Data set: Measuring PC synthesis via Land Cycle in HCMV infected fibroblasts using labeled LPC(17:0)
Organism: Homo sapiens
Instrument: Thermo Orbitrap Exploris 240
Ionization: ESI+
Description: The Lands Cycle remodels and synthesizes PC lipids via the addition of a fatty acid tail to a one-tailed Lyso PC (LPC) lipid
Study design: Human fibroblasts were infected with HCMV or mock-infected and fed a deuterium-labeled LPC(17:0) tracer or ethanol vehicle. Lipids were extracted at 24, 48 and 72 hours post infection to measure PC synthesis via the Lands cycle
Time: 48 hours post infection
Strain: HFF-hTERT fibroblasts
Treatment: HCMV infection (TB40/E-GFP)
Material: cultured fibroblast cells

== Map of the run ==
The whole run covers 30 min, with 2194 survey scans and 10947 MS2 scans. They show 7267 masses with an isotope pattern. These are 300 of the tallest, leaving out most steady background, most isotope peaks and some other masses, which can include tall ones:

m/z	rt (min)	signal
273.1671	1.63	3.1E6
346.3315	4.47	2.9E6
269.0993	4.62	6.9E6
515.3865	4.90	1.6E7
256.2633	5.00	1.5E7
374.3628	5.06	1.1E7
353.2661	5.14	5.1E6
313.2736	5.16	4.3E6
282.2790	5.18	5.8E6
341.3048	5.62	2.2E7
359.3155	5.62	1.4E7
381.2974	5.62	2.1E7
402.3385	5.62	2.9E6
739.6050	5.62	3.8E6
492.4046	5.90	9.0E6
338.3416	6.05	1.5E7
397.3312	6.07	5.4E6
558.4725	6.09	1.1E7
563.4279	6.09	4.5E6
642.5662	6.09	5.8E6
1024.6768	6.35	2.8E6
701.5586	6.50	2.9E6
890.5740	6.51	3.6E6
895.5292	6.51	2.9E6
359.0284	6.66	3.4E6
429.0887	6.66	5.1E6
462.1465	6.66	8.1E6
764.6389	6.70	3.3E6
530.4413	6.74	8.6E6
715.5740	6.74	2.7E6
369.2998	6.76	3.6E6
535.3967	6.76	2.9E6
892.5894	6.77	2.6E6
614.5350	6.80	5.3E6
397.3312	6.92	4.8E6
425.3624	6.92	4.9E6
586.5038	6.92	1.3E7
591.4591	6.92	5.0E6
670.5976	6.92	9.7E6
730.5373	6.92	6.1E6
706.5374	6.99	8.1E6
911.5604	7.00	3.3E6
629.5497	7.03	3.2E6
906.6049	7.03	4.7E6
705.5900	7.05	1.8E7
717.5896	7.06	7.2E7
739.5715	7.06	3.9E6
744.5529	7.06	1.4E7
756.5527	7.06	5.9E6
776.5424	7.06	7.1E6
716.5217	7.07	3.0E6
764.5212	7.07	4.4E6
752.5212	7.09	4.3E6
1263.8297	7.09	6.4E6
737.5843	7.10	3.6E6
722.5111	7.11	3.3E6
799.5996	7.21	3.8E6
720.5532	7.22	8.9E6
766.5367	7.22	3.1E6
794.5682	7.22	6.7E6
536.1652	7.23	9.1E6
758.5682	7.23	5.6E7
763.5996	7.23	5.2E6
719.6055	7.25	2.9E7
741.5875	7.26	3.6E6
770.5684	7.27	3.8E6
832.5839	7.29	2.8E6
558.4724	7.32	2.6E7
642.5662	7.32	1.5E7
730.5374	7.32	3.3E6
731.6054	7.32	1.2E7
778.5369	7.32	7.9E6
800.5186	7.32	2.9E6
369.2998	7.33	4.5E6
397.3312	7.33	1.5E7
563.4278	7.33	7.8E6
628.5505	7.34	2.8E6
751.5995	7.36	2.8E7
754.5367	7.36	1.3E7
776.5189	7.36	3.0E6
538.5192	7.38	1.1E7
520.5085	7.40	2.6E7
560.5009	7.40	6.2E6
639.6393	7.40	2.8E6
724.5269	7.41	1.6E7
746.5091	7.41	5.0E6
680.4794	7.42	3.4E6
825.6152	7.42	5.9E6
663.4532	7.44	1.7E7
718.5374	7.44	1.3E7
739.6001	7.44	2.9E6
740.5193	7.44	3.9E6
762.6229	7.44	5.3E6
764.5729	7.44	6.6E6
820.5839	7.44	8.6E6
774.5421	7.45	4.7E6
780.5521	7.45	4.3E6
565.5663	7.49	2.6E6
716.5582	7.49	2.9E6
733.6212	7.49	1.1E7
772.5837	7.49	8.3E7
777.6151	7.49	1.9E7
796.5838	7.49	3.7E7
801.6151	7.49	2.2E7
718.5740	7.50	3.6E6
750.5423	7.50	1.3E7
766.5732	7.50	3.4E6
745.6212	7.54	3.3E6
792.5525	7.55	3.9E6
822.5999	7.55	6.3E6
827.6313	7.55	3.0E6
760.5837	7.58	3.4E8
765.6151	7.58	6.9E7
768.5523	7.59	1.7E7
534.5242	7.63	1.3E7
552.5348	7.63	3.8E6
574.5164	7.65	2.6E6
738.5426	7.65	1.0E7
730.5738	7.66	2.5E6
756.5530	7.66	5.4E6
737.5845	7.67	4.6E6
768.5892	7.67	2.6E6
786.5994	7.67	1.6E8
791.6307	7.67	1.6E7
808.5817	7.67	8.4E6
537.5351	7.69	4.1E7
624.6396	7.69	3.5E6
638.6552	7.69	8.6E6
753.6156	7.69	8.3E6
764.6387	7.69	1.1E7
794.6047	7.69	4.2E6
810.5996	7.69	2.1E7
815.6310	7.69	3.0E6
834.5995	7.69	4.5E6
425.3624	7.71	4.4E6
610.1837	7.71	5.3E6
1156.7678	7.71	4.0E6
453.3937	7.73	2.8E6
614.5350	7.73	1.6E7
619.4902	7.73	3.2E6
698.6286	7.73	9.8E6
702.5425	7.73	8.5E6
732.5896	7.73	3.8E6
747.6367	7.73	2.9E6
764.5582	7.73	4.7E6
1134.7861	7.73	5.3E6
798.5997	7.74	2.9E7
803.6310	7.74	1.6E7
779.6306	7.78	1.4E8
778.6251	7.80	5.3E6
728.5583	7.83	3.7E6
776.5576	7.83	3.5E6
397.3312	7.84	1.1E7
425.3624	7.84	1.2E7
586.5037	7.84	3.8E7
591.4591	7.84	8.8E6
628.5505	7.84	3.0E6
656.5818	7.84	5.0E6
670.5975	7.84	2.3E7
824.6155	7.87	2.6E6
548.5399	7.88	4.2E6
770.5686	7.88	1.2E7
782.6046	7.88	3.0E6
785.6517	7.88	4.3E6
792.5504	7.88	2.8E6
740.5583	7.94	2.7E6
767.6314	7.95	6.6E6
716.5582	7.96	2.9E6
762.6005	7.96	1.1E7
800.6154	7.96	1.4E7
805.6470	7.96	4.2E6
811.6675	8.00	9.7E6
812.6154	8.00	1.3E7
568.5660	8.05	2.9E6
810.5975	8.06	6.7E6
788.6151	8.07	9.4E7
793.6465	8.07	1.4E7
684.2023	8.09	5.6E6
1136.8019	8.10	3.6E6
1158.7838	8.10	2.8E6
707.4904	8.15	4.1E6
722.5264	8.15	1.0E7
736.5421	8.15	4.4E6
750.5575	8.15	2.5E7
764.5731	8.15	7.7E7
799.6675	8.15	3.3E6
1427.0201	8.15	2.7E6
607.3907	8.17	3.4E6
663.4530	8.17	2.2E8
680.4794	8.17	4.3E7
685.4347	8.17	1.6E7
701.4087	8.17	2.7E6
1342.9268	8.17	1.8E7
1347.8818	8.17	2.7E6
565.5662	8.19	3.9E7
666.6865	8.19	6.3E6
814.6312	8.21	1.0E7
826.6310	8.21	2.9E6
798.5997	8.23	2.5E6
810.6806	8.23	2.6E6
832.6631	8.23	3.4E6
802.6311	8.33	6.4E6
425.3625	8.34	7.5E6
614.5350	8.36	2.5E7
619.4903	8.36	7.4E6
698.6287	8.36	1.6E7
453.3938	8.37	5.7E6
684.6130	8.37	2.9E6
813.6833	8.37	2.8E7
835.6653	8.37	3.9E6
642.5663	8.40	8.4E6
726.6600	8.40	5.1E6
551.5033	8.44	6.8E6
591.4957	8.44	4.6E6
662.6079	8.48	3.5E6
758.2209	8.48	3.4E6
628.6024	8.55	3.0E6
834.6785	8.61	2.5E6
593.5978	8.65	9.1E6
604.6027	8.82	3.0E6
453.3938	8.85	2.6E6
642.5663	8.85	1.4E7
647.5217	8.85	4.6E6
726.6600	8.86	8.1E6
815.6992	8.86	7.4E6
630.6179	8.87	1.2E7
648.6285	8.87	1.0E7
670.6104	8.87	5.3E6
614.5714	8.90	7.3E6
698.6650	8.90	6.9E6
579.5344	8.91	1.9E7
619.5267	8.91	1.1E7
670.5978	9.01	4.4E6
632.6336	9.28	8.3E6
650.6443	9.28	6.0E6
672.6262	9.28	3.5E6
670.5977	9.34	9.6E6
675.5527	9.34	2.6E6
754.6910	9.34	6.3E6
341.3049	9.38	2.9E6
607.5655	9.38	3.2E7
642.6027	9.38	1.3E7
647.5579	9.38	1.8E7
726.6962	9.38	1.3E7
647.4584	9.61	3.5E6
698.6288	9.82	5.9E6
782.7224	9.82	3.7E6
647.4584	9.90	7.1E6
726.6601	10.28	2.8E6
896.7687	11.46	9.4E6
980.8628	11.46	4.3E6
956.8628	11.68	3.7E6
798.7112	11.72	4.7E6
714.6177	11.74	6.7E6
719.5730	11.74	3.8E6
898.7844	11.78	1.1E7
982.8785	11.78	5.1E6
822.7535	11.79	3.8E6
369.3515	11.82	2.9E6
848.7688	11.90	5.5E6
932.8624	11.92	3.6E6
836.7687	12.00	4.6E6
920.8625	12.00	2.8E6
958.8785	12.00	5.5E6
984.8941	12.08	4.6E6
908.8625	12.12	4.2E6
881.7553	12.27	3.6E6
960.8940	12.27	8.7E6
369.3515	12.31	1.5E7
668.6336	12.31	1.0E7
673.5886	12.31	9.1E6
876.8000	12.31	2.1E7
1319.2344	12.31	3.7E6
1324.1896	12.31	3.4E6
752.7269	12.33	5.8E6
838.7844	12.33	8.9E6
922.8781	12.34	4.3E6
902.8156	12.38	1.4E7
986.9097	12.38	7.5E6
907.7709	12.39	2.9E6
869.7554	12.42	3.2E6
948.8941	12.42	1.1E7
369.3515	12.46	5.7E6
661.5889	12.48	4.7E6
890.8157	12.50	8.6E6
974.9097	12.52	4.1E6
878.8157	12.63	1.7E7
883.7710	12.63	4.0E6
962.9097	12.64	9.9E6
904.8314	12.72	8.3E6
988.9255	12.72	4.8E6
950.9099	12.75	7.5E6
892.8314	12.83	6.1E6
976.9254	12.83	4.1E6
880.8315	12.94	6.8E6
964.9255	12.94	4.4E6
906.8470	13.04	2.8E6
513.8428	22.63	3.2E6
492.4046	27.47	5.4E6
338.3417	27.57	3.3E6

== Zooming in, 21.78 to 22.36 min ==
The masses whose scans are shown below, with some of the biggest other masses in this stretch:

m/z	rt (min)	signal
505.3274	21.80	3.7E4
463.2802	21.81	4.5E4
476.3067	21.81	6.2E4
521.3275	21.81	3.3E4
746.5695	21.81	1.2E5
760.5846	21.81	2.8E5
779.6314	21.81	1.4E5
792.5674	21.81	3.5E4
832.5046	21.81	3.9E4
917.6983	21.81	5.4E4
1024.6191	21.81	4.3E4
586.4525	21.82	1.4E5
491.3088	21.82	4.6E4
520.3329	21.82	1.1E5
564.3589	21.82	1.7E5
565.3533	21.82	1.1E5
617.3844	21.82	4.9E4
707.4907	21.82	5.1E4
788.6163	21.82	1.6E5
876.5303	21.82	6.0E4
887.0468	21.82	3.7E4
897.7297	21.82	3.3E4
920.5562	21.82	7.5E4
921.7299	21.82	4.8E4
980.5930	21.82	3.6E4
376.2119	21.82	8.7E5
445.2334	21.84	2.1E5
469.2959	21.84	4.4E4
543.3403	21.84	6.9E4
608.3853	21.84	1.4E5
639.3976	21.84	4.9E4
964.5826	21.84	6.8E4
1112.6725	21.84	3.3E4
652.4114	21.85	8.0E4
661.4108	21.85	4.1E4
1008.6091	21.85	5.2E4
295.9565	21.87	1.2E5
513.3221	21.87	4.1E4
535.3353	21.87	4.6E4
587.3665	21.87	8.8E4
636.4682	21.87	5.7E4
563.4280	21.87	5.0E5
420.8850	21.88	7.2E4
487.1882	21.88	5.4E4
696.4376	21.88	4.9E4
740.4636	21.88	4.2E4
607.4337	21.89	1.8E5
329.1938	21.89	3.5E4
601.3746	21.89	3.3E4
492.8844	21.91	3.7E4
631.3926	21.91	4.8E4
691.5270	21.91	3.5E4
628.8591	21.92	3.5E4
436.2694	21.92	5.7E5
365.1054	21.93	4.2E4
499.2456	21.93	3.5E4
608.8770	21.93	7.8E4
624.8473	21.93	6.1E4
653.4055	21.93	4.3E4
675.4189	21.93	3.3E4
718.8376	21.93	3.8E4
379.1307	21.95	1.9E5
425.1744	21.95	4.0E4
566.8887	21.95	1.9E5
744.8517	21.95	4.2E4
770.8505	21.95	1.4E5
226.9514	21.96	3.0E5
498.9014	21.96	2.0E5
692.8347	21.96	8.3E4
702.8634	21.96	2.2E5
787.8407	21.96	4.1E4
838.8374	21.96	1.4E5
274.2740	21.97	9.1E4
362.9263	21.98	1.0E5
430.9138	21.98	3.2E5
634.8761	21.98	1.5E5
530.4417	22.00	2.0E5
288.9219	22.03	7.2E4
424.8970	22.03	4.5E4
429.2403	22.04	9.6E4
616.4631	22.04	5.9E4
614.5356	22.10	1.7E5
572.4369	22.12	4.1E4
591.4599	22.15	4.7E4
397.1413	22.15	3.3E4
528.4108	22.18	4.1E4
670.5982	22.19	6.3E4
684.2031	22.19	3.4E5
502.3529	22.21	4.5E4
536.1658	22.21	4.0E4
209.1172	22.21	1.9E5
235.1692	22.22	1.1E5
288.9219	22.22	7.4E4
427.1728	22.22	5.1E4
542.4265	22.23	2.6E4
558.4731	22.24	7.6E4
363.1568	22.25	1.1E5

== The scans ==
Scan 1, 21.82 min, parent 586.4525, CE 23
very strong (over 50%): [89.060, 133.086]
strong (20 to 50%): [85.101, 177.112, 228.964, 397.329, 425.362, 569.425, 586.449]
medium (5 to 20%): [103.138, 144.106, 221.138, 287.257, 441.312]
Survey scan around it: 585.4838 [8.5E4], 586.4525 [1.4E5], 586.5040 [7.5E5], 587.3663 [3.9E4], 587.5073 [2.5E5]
C29H64NO10+; most likely C29H60O10 as [M+NH4]+. No structure assigned.
Ranked candidates for C29H60O10 [M+NH4]+:
  CCCCCCCCCCCOCCOCCOCCOCCOCCOCCOCCOCCOCCO 0.52
  other 0.48
Peak formulas, by exact mass:
  586.449 C29H64NO10+ precursor
  569.425 C29H61O10+ (NH3 lost)
  425.362 C26H49O4+
  221.138 C10H21O5+
  177.112 C8H17O4+
  133.086 C6H13O3+
  89.060 C4H9O2+
  85.101 C6H13+

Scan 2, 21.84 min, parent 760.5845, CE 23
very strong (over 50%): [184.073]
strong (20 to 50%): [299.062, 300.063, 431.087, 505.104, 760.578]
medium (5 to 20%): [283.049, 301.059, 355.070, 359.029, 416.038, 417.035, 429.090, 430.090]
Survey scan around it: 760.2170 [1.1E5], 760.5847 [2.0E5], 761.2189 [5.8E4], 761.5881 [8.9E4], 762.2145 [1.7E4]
PC 34:1, C42H82NO8P, [M+H]+; phosphatidylcholine by its class-specific fragments.
Peak formulas, by exact mass:
  760.578 C42H83NO8P+ precursor
  184.073 C5H15NO4P+

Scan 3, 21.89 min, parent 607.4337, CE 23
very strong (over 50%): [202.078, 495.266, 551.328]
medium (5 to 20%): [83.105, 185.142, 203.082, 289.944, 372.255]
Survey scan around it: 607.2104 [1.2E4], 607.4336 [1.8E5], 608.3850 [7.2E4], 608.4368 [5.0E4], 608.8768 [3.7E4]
The ion is C34H64KO6+. This ion alone may not settle the call. Much of the strong signal is not assigned to this ion.

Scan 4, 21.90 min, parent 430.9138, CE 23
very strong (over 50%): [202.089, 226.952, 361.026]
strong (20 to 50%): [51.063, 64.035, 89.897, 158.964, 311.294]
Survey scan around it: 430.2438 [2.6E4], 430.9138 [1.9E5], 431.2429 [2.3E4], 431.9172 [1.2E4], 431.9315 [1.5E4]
Reads as salt cluster ion. A better scan would help confirm this.

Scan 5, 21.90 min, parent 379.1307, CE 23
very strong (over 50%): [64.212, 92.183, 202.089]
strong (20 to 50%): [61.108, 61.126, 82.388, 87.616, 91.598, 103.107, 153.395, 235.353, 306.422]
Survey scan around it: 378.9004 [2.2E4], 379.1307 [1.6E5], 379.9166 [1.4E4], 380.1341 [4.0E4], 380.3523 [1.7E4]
Ion formula probably C21H24KO4+. This ion alone may not settle the call. Much of the strong signal is not assigned to this ion.

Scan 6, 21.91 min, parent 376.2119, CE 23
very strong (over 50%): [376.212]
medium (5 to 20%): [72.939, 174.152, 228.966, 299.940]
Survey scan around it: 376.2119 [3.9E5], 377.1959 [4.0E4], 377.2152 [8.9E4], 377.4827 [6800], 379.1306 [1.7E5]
Ion formula probably C21H30NO5+. A better scan would help confirm this.

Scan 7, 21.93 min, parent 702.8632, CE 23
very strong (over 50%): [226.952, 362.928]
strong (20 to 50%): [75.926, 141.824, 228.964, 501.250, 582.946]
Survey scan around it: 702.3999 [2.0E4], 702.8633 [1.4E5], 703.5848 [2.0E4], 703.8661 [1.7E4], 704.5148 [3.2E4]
Reads as salt cluster ion. A better scan would help confirm this.

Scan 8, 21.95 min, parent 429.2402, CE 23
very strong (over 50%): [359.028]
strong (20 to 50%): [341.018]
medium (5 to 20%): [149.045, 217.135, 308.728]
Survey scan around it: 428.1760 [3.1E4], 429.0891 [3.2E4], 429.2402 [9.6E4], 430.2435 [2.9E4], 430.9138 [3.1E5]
Reads as siloxane background ion. A better scan would help confirm this.

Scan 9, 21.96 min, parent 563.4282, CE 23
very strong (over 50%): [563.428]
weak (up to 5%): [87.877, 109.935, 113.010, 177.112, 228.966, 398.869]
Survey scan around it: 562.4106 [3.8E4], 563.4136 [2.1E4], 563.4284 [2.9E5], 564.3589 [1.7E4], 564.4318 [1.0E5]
Ion formula probably C32H60NaO6+. A better scan would help confirm this.

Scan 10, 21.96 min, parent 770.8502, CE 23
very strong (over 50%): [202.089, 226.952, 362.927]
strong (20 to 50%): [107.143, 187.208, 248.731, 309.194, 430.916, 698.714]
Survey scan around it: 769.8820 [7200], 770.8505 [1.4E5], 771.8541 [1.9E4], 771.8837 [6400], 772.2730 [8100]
Reads as salt cluster ion. A better scan would help confirm this.

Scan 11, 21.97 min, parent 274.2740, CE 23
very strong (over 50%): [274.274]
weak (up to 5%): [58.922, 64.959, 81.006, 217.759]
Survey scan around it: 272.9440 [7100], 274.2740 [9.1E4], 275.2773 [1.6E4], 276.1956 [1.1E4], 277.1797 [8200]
Ion formula probably C16H36NO2+.

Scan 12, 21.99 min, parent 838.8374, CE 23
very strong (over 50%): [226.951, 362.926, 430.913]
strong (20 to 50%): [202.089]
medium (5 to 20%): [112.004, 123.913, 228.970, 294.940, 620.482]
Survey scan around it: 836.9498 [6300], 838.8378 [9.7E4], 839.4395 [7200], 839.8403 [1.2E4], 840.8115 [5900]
Reads as salt cluster ion.

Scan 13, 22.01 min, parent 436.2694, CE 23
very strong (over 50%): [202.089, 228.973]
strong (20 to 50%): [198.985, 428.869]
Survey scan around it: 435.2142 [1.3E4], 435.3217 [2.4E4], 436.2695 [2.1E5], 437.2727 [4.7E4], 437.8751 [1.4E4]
Ion formula probably C24H38NO6+. This ion alone may not settle the call. Much of the strong signal is not assigned to this ion.

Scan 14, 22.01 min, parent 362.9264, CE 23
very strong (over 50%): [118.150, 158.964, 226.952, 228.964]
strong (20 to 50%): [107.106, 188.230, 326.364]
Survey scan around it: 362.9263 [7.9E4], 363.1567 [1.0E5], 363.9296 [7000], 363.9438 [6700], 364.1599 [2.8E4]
Reads as salt cluster ion. A better scan would help confirm this. The spectrum may be mixed.

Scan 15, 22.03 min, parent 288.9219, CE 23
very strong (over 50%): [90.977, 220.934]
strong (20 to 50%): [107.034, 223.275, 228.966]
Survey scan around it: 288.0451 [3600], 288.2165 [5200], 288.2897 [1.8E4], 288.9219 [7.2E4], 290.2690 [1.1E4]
Reads as inorganic or metal-containing ion.

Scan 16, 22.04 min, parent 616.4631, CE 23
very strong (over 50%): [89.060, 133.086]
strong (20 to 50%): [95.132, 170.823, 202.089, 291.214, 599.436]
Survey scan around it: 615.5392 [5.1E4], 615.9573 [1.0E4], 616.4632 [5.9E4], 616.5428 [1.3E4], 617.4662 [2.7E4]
Tentatively CCCCCCCCCCOCCOCCOCCOCCOCCOCCOCCOCCOCCOCCO or a related isomer (C30H62O11, [M+NH4]+).
Ranked candidates for C30H62O11 [M+NH4]+:
  CCCCCCCCCCOCCOCCOCCOCCOCCOCCOCCOCCOCCOCCO 0.26
  other 0.74
Peak formulas, by exact mass:
  599.436 C30H63O11+ (NH3 lost)
  133.086 C6H13O3+
  89.060 C4H9O2+

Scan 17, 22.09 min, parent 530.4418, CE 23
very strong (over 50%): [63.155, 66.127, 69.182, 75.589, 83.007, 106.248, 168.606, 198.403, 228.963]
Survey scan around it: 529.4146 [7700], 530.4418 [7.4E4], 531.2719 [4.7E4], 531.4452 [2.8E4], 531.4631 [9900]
Ion formula probably C30H60NO6+. A better scan would help confirm this. Much of the strong signal is not assigned to this ion.

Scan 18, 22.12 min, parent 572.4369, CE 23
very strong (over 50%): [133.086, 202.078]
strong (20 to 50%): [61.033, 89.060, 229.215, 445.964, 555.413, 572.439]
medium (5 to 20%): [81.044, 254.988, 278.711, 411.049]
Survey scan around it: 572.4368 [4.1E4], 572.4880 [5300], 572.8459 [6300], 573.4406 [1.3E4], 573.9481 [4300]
The ion is C28H62NO10+.

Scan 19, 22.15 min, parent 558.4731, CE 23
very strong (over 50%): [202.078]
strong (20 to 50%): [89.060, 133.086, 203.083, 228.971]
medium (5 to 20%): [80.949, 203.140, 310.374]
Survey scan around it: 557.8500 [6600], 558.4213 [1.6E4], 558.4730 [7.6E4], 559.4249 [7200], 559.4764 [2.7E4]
Ion formula probably C32H64NO6+. A better scan would help confirm this.

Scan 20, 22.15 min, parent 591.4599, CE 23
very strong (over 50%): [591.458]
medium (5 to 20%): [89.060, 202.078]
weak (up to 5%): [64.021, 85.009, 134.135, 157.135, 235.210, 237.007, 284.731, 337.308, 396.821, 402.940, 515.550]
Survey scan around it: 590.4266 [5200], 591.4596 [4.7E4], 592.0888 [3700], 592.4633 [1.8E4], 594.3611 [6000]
Ion formula probably C34H64NaO6+. This ion alone may not settle the call.

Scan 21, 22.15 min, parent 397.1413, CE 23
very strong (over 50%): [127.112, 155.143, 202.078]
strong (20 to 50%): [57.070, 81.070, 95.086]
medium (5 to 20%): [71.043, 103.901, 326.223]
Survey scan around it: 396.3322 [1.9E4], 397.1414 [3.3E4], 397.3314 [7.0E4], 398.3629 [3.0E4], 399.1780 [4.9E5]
Ranked ion formulas (unconfirmed): C19H26O7P+ 0.44. The spectrum may be mixed.

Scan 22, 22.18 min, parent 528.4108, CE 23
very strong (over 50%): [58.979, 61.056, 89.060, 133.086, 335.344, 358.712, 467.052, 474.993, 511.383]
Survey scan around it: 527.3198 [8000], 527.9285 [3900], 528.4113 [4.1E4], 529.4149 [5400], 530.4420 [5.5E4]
Ion formula probably C26H58NO9+.

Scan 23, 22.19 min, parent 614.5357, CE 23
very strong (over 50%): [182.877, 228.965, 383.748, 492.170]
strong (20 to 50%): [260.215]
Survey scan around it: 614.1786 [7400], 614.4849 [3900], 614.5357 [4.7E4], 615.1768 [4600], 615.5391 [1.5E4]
Reads as inorganic or metal-containing ion.

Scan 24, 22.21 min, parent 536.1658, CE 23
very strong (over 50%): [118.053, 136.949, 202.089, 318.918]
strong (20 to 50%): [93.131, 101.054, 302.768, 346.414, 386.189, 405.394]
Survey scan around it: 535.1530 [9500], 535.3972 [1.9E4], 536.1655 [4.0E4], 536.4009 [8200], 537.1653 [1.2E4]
Reads as siloxane background ion. A better scan would help confirm this.

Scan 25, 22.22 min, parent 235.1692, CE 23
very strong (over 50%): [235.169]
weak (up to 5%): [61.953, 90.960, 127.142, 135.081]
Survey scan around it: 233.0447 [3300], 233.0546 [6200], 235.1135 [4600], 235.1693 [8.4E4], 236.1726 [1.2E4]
The ion is C15H23O2+.

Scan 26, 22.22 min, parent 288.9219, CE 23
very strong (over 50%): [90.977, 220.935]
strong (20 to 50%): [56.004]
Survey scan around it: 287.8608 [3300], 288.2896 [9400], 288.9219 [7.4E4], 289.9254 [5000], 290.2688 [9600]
Reads as inorganic or metal-containing ion. A better scan would help confirm this.

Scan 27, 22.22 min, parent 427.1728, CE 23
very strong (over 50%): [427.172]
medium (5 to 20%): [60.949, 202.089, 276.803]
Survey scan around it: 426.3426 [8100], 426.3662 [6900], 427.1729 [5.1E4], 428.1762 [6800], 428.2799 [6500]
Ion formula probably C22H28NaO7+. This ion alone may not settle the call.

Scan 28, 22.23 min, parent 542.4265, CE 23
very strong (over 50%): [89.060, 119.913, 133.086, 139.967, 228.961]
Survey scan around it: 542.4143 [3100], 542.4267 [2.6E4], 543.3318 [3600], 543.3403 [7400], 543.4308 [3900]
The ion is C27H60NO9+. A better scan would help confirm this. Much of the strong signal is not assigned to this ion.

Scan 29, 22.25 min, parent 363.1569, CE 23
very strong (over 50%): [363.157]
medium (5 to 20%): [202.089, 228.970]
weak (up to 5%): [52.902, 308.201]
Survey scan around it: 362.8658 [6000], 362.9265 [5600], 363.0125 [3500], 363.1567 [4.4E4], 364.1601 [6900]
Ion formula probably C21H24NaO4+. This ion alone may not settle the call.

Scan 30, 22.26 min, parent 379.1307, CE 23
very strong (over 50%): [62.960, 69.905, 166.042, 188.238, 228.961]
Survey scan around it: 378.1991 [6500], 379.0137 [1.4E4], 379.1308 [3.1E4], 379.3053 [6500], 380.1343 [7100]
Ion formula probably C21H24KO4+. This ion alone may not settle the call. Much of the strong signal is not assigned to this ion.

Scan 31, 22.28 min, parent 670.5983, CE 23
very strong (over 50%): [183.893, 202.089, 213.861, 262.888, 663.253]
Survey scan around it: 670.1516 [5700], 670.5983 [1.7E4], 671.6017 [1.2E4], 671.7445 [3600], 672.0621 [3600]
Ion formula probably C40H80NO6+. A better scan would help confirm this. Much of the strong signal is not assigned to this ion. The spectrum may be mixed.

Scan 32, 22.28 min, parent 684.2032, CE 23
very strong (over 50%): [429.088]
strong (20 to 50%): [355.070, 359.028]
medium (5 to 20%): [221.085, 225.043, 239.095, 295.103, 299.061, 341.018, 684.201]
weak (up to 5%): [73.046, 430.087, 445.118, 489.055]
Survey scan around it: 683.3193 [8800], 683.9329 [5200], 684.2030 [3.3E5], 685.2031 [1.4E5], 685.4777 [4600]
Reads as siloxane background ion.

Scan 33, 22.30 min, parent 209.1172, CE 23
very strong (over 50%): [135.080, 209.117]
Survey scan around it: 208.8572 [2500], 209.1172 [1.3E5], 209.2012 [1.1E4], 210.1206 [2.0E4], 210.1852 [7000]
The ion is C12H17O3+. A better scan would help confirm this.
Peak formulas, by exact mass:
  209.117 C12H17O3+ precursor
  135.080 C9H11O+ (C3H6O2 lost)

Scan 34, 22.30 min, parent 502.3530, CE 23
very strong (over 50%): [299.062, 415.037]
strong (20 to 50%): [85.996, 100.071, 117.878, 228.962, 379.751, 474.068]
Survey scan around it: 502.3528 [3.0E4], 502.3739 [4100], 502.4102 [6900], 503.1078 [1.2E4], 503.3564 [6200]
Reads as siloxane background ion. A better scan would help confirm this.

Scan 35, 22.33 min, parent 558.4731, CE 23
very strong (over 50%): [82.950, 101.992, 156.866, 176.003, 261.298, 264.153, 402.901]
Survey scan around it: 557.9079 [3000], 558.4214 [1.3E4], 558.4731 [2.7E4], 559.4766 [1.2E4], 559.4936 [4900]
Ion formula probably C32H64NO6+. A better scan would help confirm this. Much of the strong signal is not assigned to this ion.

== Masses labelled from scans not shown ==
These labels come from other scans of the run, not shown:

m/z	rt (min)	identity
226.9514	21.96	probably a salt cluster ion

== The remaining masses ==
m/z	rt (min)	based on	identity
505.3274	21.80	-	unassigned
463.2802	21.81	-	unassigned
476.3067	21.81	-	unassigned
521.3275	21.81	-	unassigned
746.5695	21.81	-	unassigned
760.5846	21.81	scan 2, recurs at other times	PC 34:1, C42H82NO8P [M+H]+ (perhaps background, or a peak's tail)
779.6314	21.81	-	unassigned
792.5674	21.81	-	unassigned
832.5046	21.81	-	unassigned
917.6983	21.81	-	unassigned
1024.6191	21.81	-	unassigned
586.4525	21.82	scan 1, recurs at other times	probably C29H60O10 [M+NH4]+ (perhaps background, or a peak's tail)
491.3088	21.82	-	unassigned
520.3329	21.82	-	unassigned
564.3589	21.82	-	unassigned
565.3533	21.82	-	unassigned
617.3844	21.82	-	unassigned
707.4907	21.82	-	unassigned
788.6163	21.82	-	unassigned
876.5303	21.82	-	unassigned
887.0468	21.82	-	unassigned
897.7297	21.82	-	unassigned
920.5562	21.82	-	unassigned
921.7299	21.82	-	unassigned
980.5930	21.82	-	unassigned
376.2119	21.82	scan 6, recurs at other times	tentatively C21H30NO5+ (perhaps background, or a peak's tail)
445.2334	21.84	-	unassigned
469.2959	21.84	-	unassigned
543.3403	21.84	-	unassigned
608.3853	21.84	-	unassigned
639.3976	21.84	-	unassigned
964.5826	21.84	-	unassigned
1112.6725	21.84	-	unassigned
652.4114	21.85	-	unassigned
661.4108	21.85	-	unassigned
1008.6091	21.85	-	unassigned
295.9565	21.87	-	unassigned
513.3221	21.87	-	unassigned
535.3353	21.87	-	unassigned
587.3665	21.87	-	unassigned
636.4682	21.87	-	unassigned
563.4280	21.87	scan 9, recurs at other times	tentatively C32H60NaO6+ (perhaps background, or a peak's tail)
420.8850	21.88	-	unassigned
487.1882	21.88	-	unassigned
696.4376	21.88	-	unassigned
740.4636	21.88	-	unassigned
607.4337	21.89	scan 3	probably C34H64KO6+ (the spectrum may be mixed)
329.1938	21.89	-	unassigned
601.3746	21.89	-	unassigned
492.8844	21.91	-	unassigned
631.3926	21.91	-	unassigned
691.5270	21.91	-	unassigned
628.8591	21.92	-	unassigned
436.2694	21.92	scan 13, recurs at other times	tentatively C24H38NO6+ (the spectrum may be mixed) (perhaps background, or a peak's tail)
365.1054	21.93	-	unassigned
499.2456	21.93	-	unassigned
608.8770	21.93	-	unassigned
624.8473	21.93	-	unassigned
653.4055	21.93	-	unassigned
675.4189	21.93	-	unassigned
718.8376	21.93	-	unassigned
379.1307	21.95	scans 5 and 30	tentatively C21H24KO4+ (the spectrum may be mixed)
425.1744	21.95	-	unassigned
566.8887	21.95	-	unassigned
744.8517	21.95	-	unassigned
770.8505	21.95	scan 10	probably a salt cluster ion
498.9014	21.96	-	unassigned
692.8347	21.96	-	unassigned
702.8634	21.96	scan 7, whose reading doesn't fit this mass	unassigned
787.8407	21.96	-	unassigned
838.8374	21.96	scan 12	probably a salt cluster ion
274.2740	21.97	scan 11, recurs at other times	tentatively C16H36NO2+ (perhaps background, or a peak's tail)
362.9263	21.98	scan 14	probably a salt cluster ion
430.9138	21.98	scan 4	probably a salt cluster ion
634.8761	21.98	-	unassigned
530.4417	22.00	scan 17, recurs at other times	tentatively C30H60NO6+ (the spectrum may be mixed) (perhaps background, or a peak's tail)
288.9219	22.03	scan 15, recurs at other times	probably an inorganic or metal-containing ion (perhaps background, or a peak's tail)
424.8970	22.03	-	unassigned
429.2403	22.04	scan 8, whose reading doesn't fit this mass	unassigned
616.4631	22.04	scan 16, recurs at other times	tentatively CCCCCCCCCCOCCOCCOCCOCCOCCOCCOCCOCCOCCOCCO or an isomer, C30H62O11 [M+NH4]+, usually a lab contaminant (perhaps background, or a peak's tail)
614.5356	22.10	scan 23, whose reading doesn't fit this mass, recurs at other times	unassigned (perhaps background, or a peak's tail)
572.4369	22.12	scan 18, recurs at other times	probably C28H62NO10+ (perhaps background, or a peak's tail)
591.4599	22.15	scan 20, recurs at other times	tentatively C34H64NaO6+ (perhaps background, or a peak's tail)
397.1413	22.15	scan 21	unassigned
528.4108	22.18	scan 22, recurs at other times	tentatively C26H58NO9+ (perhaps background, or a peak's tail)
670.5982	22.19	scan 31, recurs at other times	tentatively C40H80NO6+ (the spectrum may be mixed) (perhaps background, or a peak's tail)
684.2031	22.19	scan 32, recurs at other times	probably a siloxane background ion (perhaps background, or a peak's tail)
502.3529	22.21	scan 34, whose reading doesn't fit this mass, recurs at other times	unassigned (perhaps background, or a peak's tail)
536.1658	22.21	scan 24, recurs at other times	probably a siloxane background ion (perhaps background, or a peak's tail)
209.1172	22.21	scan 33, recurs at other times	probably C12H17O3+ (perhaps background, or a peak's tail)
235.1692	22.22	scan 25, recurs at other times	probably C15H23O2+ (perhaps background, or a peak's tail)
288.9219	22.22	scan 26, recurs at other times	probably an inorganic or metal-containing ion (perhaps background, or a peak's tail)
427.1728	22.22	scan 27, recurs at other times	tentatively C22H28NaO7+ (perhaps background, or a peak's tail)
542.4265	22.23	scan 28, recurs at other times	probably C27H60NO9+ (the spectrum may be mixed) (perhaps background, or a peak's tail)
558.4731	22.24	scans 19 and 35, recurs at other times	tentatively C32H64NO6+ (perhaps background, or a peak's tail)
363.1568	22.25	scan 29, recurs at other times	tentatively C21H24NaO4+ (perhaps background, or a peak's tail)